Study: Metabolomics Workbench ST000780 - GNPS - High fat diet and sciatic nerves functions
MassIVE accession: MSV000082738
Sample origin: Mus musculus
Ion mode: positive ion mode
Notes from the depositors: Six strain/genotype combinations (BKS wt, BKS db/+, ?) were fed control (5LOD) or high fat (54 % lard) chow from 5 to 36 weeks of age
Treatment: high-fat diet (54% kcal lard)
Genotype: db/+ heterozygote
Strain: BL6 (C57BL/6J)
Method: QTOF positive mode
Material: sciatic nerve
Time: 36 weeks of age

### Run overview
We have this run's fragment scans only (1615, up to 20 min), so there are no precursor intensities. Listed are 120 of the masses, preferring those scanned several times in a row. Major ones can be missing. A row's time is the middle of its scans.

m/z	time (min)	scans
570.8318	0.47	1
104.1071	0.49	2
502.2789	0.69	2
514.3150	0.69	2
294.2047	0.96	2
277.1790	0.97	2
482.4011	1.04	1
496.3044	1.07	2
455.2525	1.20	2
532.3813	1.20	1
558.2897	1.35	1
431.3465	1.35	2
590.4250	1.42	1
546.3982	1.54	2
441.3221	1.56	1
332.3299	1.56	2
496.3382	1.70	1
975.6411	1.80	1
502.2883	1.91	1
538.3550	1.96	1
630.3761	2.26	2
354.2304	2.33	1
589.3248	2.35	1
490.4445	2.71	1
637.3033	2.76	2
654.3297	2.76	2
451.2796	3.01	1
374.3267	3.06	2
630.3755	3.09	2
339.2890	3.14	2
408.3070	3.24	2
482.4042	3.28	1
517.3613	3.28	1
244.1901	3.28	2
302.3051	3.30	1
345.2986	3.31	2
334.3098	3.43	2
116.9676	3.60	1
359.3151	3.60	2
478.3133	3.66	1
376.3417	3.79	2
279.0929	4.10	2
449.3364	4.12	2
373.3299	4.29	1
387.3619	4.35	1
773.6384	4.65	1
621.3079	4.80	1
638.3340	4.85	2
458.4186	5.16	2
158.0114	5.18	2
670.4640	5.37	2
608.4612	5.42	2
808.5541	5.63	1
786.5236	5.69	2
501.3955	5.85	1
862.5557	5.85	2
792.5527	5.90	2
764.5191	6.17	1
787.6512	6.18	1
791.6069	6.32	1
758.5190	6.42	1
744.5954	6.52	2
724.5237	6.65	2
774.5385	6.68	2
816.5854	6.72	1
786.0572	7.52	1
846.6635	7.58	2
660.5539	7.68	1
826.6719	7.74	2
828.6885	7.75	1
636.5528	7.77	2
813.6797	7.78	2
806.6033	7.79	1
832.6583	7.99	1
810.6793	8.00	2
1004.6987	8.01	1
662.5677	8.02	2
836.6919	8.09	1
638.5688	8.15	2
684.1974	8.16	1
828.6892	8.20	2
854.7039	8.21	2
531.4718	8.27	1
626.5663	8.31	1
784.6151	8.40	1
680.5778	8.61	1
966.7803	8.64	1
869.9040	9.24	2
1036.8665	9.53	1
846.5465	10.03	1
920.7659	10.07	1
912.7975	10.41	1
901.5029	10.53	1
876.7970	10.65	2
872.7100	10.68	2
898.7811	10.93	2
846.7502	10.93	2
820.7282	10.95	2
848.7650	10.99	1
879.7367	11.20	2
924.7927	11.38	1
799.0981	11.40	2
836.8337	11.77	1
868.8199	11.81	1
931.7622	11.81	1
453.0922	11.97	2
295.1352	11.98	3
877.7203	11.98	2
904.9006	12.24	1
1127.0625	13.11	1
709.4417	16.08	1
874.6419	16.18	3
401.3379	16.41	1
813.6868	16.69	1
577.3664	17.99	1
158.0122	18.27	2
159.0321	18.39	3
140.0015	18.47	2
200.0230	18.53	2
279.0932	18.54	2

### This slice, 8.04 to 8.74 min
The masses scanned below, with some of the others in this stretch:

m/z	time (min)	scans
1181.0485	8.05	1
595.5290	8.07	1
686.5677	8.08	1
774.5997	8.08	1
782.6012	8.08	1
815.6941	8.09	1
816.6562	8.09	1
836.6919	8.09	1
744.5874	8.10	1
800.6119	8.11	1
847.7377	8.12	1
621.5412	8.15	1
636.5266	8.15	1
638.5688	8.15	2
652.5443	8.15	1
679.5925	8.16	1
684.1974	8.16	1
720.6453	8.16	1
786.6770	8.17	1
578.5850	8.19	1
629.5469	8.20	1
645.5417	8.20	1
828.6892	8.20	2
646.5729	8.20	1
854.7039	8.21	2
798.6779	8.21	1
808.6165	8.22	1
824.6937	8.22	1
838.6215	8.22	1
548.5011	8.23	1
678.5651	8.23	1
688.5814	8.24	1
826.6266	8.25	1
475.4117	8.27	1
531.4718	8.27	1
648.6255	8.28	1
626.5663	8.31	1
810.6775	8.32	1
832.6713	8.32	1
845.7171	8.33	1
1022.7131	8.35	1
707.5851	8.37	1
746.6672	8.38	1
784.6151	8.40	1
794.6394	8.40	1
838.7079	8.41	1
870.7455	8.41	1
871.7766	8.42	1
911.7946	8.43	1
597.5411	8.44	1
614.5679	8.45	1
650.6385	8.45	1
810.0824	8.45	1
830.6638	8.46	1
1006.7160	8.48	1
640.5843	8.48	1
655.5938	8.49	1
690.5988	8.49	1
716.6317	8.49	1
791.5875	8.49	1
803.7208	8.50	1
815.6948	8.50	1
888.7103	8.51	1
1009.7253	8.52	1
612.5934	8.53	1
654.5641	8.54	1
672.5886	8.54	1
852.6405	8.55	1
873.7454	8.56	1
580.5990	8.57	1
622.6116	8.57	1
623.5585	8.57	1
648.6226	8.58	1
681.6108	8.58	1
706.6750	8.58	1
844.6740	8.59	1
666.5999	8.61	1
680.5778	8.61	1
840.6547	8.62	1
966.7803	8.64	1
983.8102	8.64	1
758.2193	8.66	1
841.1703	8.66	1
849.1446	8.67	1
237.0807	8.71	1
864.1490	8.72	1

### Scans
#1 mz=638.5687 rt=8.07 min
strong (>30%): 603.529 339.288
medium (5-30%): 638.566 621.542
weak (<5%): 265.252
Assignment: The fragments point to diacylglycerol: DG 18:1_18:1, C39H72O5, [M+NH4]+.
Peak formulas, by exact mass:
339.288 = C21H39O3+
621.542 = C39H73O5+ (loss of NH3)
638.566 = C39H76NO5+ (precursor)

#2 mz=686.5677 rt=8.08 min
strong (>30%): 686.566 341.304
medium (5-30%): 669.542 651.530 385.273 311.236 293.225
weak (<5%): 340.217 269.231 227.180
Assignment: DG 18:0_22:6, C43H72O5, [M+NH4]+; diacylglycerol by its class-specific fragments.
Peak formulas, by exact mass:
293.225 = C22H29+
311.236 = C22H31O+
341.304 = C21H41O3+
385.273 = C25H37O3+
669.542 = C43H73O5+ (loss of NH3)
686.566 = C43H76NO5+ (precursor)

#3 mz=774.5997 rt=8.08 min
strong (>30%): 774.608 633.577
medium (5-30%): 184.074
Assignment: Composition C43H85NO8P+; not identified further. Confidence 0.96. Class: Glycerophospholipids.
Peak formulas, by exact mass:
184.074 = C5H15NO4P+
774.608 = C43H85NO8P+ (precursor)

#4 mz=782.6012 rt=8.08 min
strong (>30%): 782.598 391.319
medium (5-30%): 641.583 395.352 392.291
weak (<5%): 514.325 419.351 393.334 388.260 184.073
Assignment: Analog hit: PE O-38:3 | [M+H]+ | delta +26.0157 | +C2H2. So [M+H]+ of C45H84NO7P. The scaffold is a hypothesis.
Peak formulas, by exact mass:
388.260 = C20H39NO4P+
391.319 = C25H43O3+
392.291 = C20H43NO4P+
393.334 = C25H45O3+
395.352 = C25H47O3+
782.598 = C45H85NO7P+ (precursor)

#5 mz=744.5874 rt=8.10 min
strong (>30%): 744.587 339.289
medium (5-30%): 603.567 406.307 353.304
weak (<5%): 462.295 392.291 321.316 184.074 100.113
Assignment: Composition C42H83NO7P+; not identified further. Confidence 0.99. Class: Glycerophospholipids.
Peak formulas, by exact mass:
100.113 = C6H14N+
184.074 = C5H15NO4P+
321.316 = C22H41O+
339.289 = C21H39O3+
353.304 = C22H41O3+
392.291 = C20H43NO4P+
406.307 = C21H45NO4P+
462.295 = C23H45NO6P+
744.587 = C42H83NO7P+ (precursor)

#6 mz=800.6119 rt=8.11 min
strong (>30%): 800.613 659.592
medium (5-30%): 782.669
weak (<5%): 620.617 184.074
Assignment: PE 40:2, C45H86NO8P, [M+H]+; phosphatidylethanolamine by its class-specific fragments.
Peak formulas, by exact mass:
620.617 = C44H78N+
800.613 = C45H87NO8P+ (precursor)

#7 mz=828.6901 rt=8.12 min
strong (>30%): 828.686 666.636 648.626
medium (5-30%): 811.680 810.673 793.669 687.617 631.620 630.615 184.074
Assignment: Ion C48H94NO9+, likely [M+H]+ of C48H93NO9; structure open. Confidence 0.98. Class: Sphingolipids.
Peak formulas, by exact mass:
630.615 = C42H80NO2+
631.620 = C46H79+
648.626 = C42H82NO3+
666.636 = C42H84NO4+
687.617 = C41H83O7+
828.686 = C48H94NO9+ (precursor)

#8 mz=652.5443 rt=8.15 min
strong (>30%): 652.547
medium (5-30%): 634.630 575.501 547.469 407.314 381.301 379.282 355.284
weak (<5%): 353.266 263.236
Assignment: Best ion formula, uncertain: C39H74NO6+.
Peak formulas, by exact mass:
263.236 = C18H31O+
355.284 = C21H39O4+
379.282 = C23H39O4+
381.301 = C23H41O4+
407.314 = C25H43O4+
547.469 = C35H63O4+
575.501 = C37H67O4+ (loss of C2H7NO2)
652.547 = C39H74NO6+ (precursor)

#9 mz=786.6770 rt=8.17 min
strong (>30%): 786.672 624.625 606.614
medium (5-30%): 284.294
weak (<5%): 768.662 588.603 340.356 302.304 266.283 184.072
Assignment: [M+H]+ of HexCer 40:0;O2, C46H91NO8; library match, given at the level the spectrum supports. Class: hexosylceramide.
Peak formulas, by exact mass:
266.283 = C18H36N+
284.294 = C18H38NO+
302.304 = C18H40NO2+
340.356 = C22H46NO+
606.614 = C44H78+•
624.625 = C44H80O+•

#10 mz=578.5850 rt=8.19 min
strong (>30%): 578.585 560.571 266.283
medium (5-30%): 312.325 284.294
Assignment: Composition C38H76NO2+; not identified further. Confidence 1.00.
Peak formulas, by exact mass:
266.283 = C18H36N+
284.294 = C18H38NO+
312.325 = C20H42NO+
578.585 = C38H76NO2+ (precursor)

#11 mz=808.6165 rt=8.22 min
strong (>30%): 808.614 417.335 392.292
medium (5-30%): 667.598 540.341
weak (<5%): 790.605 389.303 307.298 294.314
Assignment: C47H86NO7P, [M+H]+: PE O-42:5 or an isomer (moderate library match). Sum composition; the individual chains are not resolved. Compound class: ether phosphatidylethanolamine.
Peak formulas, by exact mass:
294.314 = C20H40N+
307.298 = C21H39O+
392.292 = C20H43NO4P+
417.335 = C27H45O3+
808.614 = C47H87NO7P+ (precursor)

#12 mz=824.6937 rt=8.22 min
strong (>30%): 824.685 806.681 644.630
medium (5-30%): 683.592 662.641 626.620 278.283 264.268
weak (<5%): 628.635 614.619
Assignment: Composition C49H94NO8+; not identified further.

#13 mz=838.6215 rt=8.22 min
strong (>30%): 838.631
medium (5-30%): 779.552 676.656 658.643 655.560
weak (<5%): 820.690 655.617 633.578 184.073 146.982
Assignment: Probably PC 38:1, C46H90NO8P, as [M+Na]+. Confidence 0.86.
Peak formulas, by exact mass:
146.982 = C2H5NaO4P+
655.617 = C41H84O3P+
779.552 = C43H81NaO8P+ (loss of C3H9N)
838.631 = C46H90NNaO8P+ (precursor)

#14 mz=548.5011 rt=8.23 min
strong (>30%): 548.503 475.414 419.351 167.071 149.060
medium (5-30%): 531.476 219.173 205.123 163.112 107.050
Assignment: Composition C35H66NO3+; not identified further. Confidence 1.00. Class: Fatty Acyls.
Peak formulas, by exact mass:
107.050 = C7H7O+
149.060 = C9H9O2+
163.112 = C11H15O+
167.071 = C9H11O3+
205.123 = C13H17O2+
219.173 = C15H23O+
419.351 = C27H47O3+
475.414 = C31H55O3+ (loss of C4H11N)
531.476 = C35H63O3+ (loss of NH3)
548.503 = C35H66NO3+ (precursor)

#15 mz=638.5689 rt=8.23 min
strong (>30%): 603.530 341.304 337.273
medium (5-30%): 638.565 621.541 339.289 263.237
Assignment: Level 3: DG 36:2 | C39H72O5 | [M+NH4]+.
Peak formulas, by exact mass:
263.237 = C18H31O+
337.273 = C21H37O3+
339.289 = C21H39O3+
341.304 = C21H41O3+
638.565 = C39H76NO5+ (precursor)

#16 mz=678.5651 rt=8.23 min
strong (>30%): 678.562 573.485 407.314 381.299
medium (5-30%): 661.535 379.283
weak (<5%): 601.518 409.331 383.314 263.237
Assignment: Ion C41H76NO6+, likely [M+NH4]+ of C41H72O6; structure open. Confidence 0.99. Class: Glycerolipids.
Peak formulas, by exact mass:
263.237 = C18H31O+
379.283 = C23H39O4+
381.299 = C23H41O4+
383.314 = C23H43O4+
407.314 = C25H43O4+
409.331 = C25H45O4+
573.485 = C37H65O4+
601.518 = C39H69O4+ (loss of C2H7NO2)
678.562 = C41H76NO6+ (precursor)

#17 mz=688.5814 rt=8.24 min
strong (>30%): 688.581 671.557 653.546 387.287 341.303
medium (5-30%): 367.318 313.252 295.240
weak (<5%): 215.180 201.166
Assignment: Lipid: DG 18:0_22:5 (C43H74O5, [M+NH4]+).
Peak formulas, by exact mass:
215.180 = C16H23+
295.240 = C22H31+
313.252 = C22H33O+
341.303 = C21H41O3+
387.287 = C25H39O3+
671.557 = C43H75O5+ (loss of NH3)
688.581 = C43H78NO5+ (precursor)

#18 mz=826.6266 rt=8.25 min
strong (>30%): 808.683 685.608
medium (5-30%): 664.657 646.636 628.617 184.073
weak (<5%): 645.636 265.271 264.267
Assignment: Composition C47H89NO8P+; not identified further. Confidence 0.91. Class: Glycerophospholipids.
Peak formulas, by exact mass:
184.073 = C5H15NO4P+

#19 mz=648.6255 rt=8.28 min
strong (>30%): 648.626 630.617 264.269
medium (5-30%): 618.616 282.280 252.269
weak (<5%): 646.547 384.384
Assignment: ceramide; Cer 18:1;O2/24:1; C42H81NO3; [M+H]+. Double-bond positions are not determined.
Peak formulas, by exact mass:
252.269 = C17H34N+
264.269 = C18H34N+
282.280 = C18H36NO+
384.384 = C24H50NO2+
618.616 = C41H80NO2+ (loss of CH2O)
630.617 = C42H80NO2+ (loss of H2O)
648.626 = C42H82NO3+ (precursor)

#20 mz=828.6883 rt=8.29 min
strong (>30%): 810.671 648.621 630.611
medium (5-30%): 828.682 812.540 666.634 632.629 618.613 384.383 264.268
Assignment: Ion C48H94NO9+, likely [M+H]+ of C48H93NO9; structure open. Confidence 0.99. Class: Sphingolipids.
Peak formulas, by exact mass:
264.268 = C18H34N+
384.383 = C24H50NO2+
618.613 = C45H78+•
630.611 = C46H78+•
632.629 = C46H80+•
648.621 = C46H80O+•
666.634 = C46H82O2+•

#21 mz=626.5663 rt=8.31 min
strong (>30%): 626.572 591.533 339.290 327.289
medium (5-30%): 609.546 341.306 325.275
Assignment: Lipid: DG 17:0_18:1 (C38H72O5, [M+NH4]+).
Peak formulas, by exact mass:
325.275 = C20H37O3+
327.289 = C20H39O3+
339.290 = C21H39O3+
341.306 = C21H41O3+
591.533 = C38H71O4+ (loss of H2O + NH3)
609.546 = C38H73O5+ (loss of NH3)
626.572 = C38H76NO5+ (precursor)

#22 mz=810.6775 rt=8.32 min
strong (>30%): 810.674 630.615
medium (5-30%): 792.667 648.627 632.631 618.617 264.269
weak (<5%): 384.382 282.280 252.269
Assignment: hexosylceramide; HexCer 18:1;O2/24:1; C48H91NO8; [M+H]+.
Peak formulas, by exact mass:
252.269 = C17H34N+
264.269 = C18H34N+
282.280 = C18H36NO+
384.382 = C24H50NO2+
618.617 = C41H80NO2+
630.615 = C42H80NO2+
632.631 = C42H82NO2+
648.627 = C42H82NO3+
792.667 = C48H90NO7+ (loss of H2O)
810.674 = C48H92NO8+ (precursor)

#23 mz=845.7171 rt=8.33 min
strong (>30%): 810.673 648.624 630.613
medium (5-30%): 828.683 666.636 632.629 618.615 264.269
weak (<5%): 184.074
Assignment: Composition C48H97N2O9+; not identified further.

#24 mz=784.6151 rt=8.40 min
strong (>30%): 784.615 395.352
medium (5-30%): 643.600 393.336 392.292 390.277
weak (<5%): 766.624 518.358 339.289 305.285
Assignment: Ion C45H87NO7P+, likely [M+H]+ of C45H86NO7P; structure open. Confidence 0.99. Class: Glycerophospholipids.
Peak formulas, by exact mass:
392.292 = C20H43NO4P+
393.336 = C25H45O3+
395.352 = C25H47O3+
518.358 = C27H53NO6P+
643.600 = C43H79O3+
784.615 = C45H87NO7P+ (precursor)

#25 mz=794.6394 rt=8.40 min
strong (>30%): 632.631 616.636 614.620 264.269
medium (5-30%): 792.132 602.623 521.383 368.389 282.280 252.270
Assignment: Tentatively the lipid HexCer 41:3;O2 (C47H87NO8, [M+H]+). Confidence 0.78.
Peak formulas, by exact mass:
252.270 = C17H34N+
264.269 = C18H34N+
282.280 = C18H36NO+
368.389 = C24H50NO+
521.383 = C31H53O6+
602.623 = C41H80NO+
614.620 = C42H80NO+
616.636 = C42H82NO+
632.631 = C42H82NO2+

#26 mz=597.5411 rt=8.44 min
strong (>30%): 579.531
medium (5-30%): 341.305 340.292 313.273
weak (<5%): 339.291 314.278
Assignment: Composition C37H73O5+; not identified further. Another ion of the same compound would help confirm this.

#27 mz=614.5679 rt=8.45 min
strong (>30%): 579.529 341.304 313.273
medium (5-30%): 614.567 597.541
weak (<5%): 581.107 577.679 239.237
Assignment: Composition C37H76NO5+; not identified further.

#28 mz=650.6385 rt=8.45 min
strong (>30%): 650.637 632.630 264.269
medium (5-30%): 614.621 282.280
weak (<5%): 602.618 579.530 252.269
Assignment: ceramide; Cer 18:1;O2/24:0; C42H83NO3; [M+H]+.
Peak formulas, by exact mass:
264.269 = C18H34N+
282.280 = C18H36NO+
614.621 = C42H80NO+ (loss of 2 H2O)
632.630 = C42H82NO2+ (loss of H2O)

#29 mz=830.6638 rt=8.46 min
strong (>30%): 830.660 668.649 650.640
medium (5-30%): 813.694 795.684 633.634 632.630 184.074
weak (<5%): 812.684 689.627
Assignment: Composition C47H93NO8P+; not identified further. Confidence 0.94. Class: Glycerophospholipids.
Peak formulas, by exact mass:
184.074 = C5H15NO4P+
633.634 = C46H81+
830.660 = C47H93NO8P+ (precursor)

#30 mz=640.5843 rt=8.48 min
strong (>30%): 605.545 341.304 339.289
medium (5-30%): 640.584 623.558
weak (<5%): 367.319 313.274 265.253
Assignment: Level 3: DG 18:0_18:1 | C39H74O5 | [M+NH4]+. Double-bond positions are not determined.
Peak formulas, by exact mass:
339.289 = C21H39O3+
341.304 = C21H41O3+
623.558 = C39H75O5+ (loss of NH3)
640.584 = C39H78NO5+ (precursor)

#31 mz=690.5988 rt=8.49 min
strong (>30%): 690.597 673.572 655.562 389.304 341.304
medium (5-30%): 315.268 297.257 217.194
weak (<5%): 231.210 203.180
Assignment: The fragments point to diacylglycerol: DG 18:0_22:4, C43H76O5, [M+NH4]+.
Peak formulas, by exact mass:
203.180 = C15H23+
217.194 = C16H25+
297.257 = C22H33+
315.268 = C22H35O+
341.304 = C21H41O3+
389.304 = C25H41O3+
655.562 = C43H75O4+ (loss of H2O + NH3)
673.572 = C43H77O5+ (loss of NH3)
690.597 = C43H80NO5+ (precursor)

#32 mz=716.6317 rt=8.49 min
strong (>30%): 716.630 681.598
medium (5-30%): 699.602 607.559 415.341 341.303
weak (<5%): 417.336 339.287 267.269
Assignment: Ion C42H86NO7+, likely [M+NH4]+ of C42H82O7; structure open. Confidence 0.99. Class: Glycerolipids.
Peak formulas, by exact mass:
341.303 = C21H41O3+
415.341 = C24H47O5+
681.598 = C42H81O6+ (loss of H2O + NH3)
Possible structures for C42H82O7 [M+NH4]+ (probability):
0.12 CCCCCCCCCCCCCCCCCC(=O)OCC(O)COCC(O)COC(=O)CCCCCCCCCCCCCCCCC
0.07 CCCCCCCCCCCCCCCCCC(=O)OCC(COCC(O)CO)OC(=O)CCCCCCCCCCCCCCCCC
0.06 CCCCCCCCCCCCCCCCCC(=O)OC(CO)COCC(CO)OC(=O)CCCCCCCCCCCCCCCCC
0.04 CCCCCCCCCCCCCCCCCC(=O)OCC(O)COCC(CO)OC(=O)CCCCCCCCCCCCCCCCC
0.03 CCCCCCCCCCCCCCCCCC(=O)OCC(COC(=O)CCCCCCCCCCCCCCCCC)OCC(O)CO (in silico)
0.68 something else

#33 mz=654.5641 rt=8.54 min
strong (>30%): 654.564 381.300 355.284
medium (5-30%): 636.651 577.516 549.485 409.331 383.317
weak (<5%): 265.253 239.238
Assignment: Ion C39H76NO6+, likely [M+NH4]+ of C39H72O6; structure open. Confidence 0.97. Class: Glycerolipids.
Peak formulas, by exact mass:
355.284 = C21H39O4+
381.300 = C23H41O4+
383.317 = C23H43O4+
409.331 = C25H45O4+
549.485 = C35H65O4+
577.516 = C37H69O4+ (loss of C2H7NO2)
654.564 = C39H76NO6+ (precursor)

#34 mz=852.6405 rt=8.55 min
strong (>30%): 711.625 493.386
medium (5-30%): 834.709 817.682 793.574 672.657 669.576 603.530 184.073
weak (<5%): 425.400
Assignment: Composition C47H92NNaO8P+; not identified further. Confidence 0.90. Class: Glycerophospholipids. Another ion of the same compound would help confirm this.
Peak formulas, by exact mass:
425.400 = C27H53O3+
711.625 = C45H84NaO4+
793.574 = C44H83NaO8P+ (loss of C3H9N)

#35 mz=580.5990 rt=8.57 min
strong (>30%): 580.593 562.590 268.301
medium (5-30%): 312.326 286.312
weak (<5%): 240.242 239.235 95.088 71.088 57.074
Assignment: Ion C38H78NO2+, likely [M+H]+ of C38H77NO2; structure open. Confidence 0.98.
Peak formulas, by exact mass:
268.301 = C18H38N+
286.312 = C18H40NO+
312.326 = C20H42NO+
562.590 = C38H76NO+ (loss of H2O)
Possible structures for C38H77NO2 [M+H]+ (probability):
0.29 N-[(2S,3R)-3-hydroxyoctadecan-2-yl]icosanamide, CCCCCCCCCCCCCCCCCCCC(=O)NC(C)C(O)CCCCCCCCCCCCCCC
0.10 N-(1-hydroxyoctadecan-2-yl)icosanamide, CCCCCCCCCCCCCCCCCCCC(=O)NC(CO)CCCCCCCCCCCCCCCC
0.61 something else

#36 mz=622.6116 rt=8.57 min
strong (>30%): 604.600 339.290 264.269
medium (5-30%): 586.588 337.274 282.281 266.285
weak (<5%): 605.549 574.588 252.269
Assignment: Level 3: Cer 18:1;O2/22:0 | C40H79NO3 | [M+H]+.
Peak formulas, by exact mass:
264.269 = C18H34N+
266.285 = C18H36N+
282.281 = C18H36NO+
337.274 = C21H37O3+
339.290 = C21H39O3+
586.588 = C40H76NO+ (loss of 2 H2O)
604.600 = C40H78NO2+ (loss of H2O)

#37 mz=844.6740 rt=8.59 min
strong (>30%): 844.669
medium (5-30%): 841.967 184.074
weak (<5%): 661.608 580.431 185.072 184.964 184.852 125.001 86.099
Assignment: PC 40:1, C48H94NO8P, [M+H]+; phosphatidylcholine by its class-specific fragments.
Peak formulas, by exact mass:
184.074 = C5H15NO4P+
580.431 = C30H63NO7P+

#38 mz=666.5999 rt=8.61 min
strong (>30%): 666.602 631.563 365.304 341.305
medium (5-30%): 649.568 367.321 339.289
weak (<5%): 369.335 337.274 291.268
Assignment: Lipid: DG 38:2 (C41H76O5, [M+NH4]+).
Peak formulas, by exact mass:
339.289 = C21H39O3+
341.305 = C21H41O3+
365.304 = C23H41O3+
367.321 = C23H43O3+
631.563 = C41H75O4+ (loss of H2O + NH3)
666.602 = C41H80NO5+ (precursor)

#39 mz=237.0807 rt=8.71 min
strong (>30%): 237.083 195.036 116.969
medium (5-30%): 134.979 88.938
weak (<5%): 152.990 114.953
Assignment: Likely inorganic or metal-containing ion. Confidence 0.93.

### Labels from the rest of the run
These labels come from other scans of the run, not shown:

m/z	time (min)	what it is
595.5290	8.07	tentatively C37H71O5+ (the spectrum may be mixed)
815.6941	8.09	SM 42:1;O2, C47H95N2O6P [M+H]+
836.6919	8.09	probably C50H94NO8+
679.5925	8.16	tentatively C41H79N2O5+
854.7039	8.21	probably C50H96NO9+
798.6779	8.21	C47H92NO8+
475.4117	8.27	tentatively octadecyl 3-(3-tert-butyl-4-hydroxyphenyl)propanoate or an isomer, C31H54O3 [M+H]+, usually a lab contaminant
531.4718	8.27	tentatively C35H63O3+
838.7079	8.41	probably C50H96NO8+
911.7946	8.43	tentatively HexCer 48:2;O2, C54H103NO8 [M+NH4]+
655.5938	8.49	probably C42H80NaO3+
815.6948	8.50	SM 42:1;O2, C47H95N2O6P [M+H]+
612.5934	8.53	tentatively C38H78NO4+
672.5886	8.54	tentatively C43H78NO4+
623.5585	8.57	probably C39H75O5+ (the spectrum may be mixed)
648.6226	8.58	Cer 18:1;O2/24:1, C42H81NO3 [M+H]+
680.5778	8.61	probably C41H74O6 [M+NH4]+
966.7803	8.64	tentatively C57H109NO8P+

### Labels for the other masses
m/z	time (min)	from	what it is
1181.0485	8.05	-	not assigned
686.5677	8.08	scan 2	DG 18:0_22:6, C43H72O5 [M+NH4]+
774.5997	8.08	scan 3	C43H85NO8P+
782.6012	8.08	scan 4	probably C45H84NO7P [M+H]+
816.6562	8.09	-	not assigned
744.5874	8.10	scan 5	C42H83NO7P+
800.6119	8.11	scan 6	PE 40:2, C45H86NO8P [M+H]+
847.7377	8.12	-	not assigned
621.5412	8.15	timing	probably [M+H]+ of the molecule that gives 638.5688 (DG 18:1_18:1)
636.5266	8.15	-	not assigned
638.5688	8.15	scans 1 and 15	DG 18:1_18:1, C39H72O5 [M+NH4]+
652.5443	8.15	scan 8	tentatively C39H74NO6+
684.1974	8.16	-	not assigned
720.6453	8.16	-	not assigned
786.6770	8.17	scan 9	putatively HexCer 40:0;O2, C46H91NO8 [M+H]+
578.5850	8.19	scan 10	C38H76NO2+
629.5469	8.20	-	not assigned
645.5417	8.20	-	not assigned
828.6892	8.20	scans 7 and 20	probably C48H93NO9 [M+H]+
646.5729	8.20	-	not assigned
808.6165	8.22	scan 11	tentatively PE O-42:5 or an isomer, C47H86NO7P [M+H]+
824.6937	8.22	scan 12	probably C49H94NO8+
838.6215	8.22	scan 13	likely PC 38:1, C46H90NO8P [M+Na]+
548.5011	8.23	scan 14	C35H66NO3+
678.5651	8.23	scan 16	probably C41H72O6 [M+NH4]+
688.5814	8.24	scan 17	DG 18:0_22:5, C43H74O5 [M+NH4]+
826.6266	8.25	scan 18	C47H89NO8P+
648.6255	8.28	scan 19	Cer 18:1;O2/24:1, C42H81NO3 [M+H]+
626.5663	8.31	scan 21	DG 17:0_18:1, C38H72O5 [M+NH4]+
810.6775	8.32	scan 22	HexCer 18:1;O2/24:1, C48H91NO8 [M+H]+
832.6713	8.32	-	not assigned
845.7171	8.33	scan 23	probably C48H97N2O9+
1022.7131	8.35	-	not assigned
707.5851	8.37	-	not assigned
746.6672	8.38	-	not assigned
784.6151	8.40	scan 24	probably C45H86NO7P [M+H]+
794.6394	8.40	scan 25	tentatively HexCer 41:3;O2, C47H87NO8 [M+H]+
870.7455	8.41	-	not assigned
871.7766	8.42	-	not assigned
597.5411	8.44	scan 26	probably C37H73O5+
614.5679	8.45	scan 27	probably C37H76NO5+
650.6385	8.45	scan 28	Cer 18:1;O2/24:0, C42H83NO3 [M+H]+
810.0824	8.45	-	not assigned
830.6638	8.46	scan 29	C47H93NO8P+
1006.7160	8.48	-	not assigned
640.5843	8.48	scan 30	DG 18:0_18:1, C39H74O5 [M+NH4]+
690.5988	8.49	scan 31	DG 18:0_22:4, C43H76O5 [M+NH4]+
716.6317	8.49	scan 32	probably C42H82O7 [M+NH4]+
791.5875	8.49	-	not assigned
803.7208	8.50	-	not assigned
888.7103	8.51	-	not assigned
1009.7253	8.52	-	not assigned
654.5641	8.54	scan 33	probably C39H72O6 [M+NH4]+
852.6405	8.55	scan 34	probably C47H92NNaO8P+
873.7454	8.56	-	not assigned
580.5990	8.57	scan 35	probably C38H77NO2 [M+H]+
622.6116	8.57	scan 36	Cer 18:1;O2/22:0, C40H79NO3 [M+H]+
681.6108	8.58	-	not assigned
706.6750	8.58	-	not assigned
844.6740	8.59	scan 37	PC 40:1, C48H94NO8P [M+H]+
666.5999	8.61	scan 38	DG 38:2, C41H76O5 [M+NH4]+
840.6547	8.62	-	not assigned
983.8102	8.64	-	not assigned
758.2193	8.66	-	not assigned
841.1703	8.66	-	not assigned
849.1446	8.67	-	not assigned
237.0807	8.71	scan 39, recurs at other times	probably an inorganic or metal-containing ion (perhaps background, or a peak's tail)
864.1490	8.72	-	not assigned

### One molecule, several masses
- At 8.15 min, 2 masses probably come from one molecule, DG 18:1_18:1 (C39H72O5): 638.5688 [M+NH4]+ and 621.5412 [M+H]+.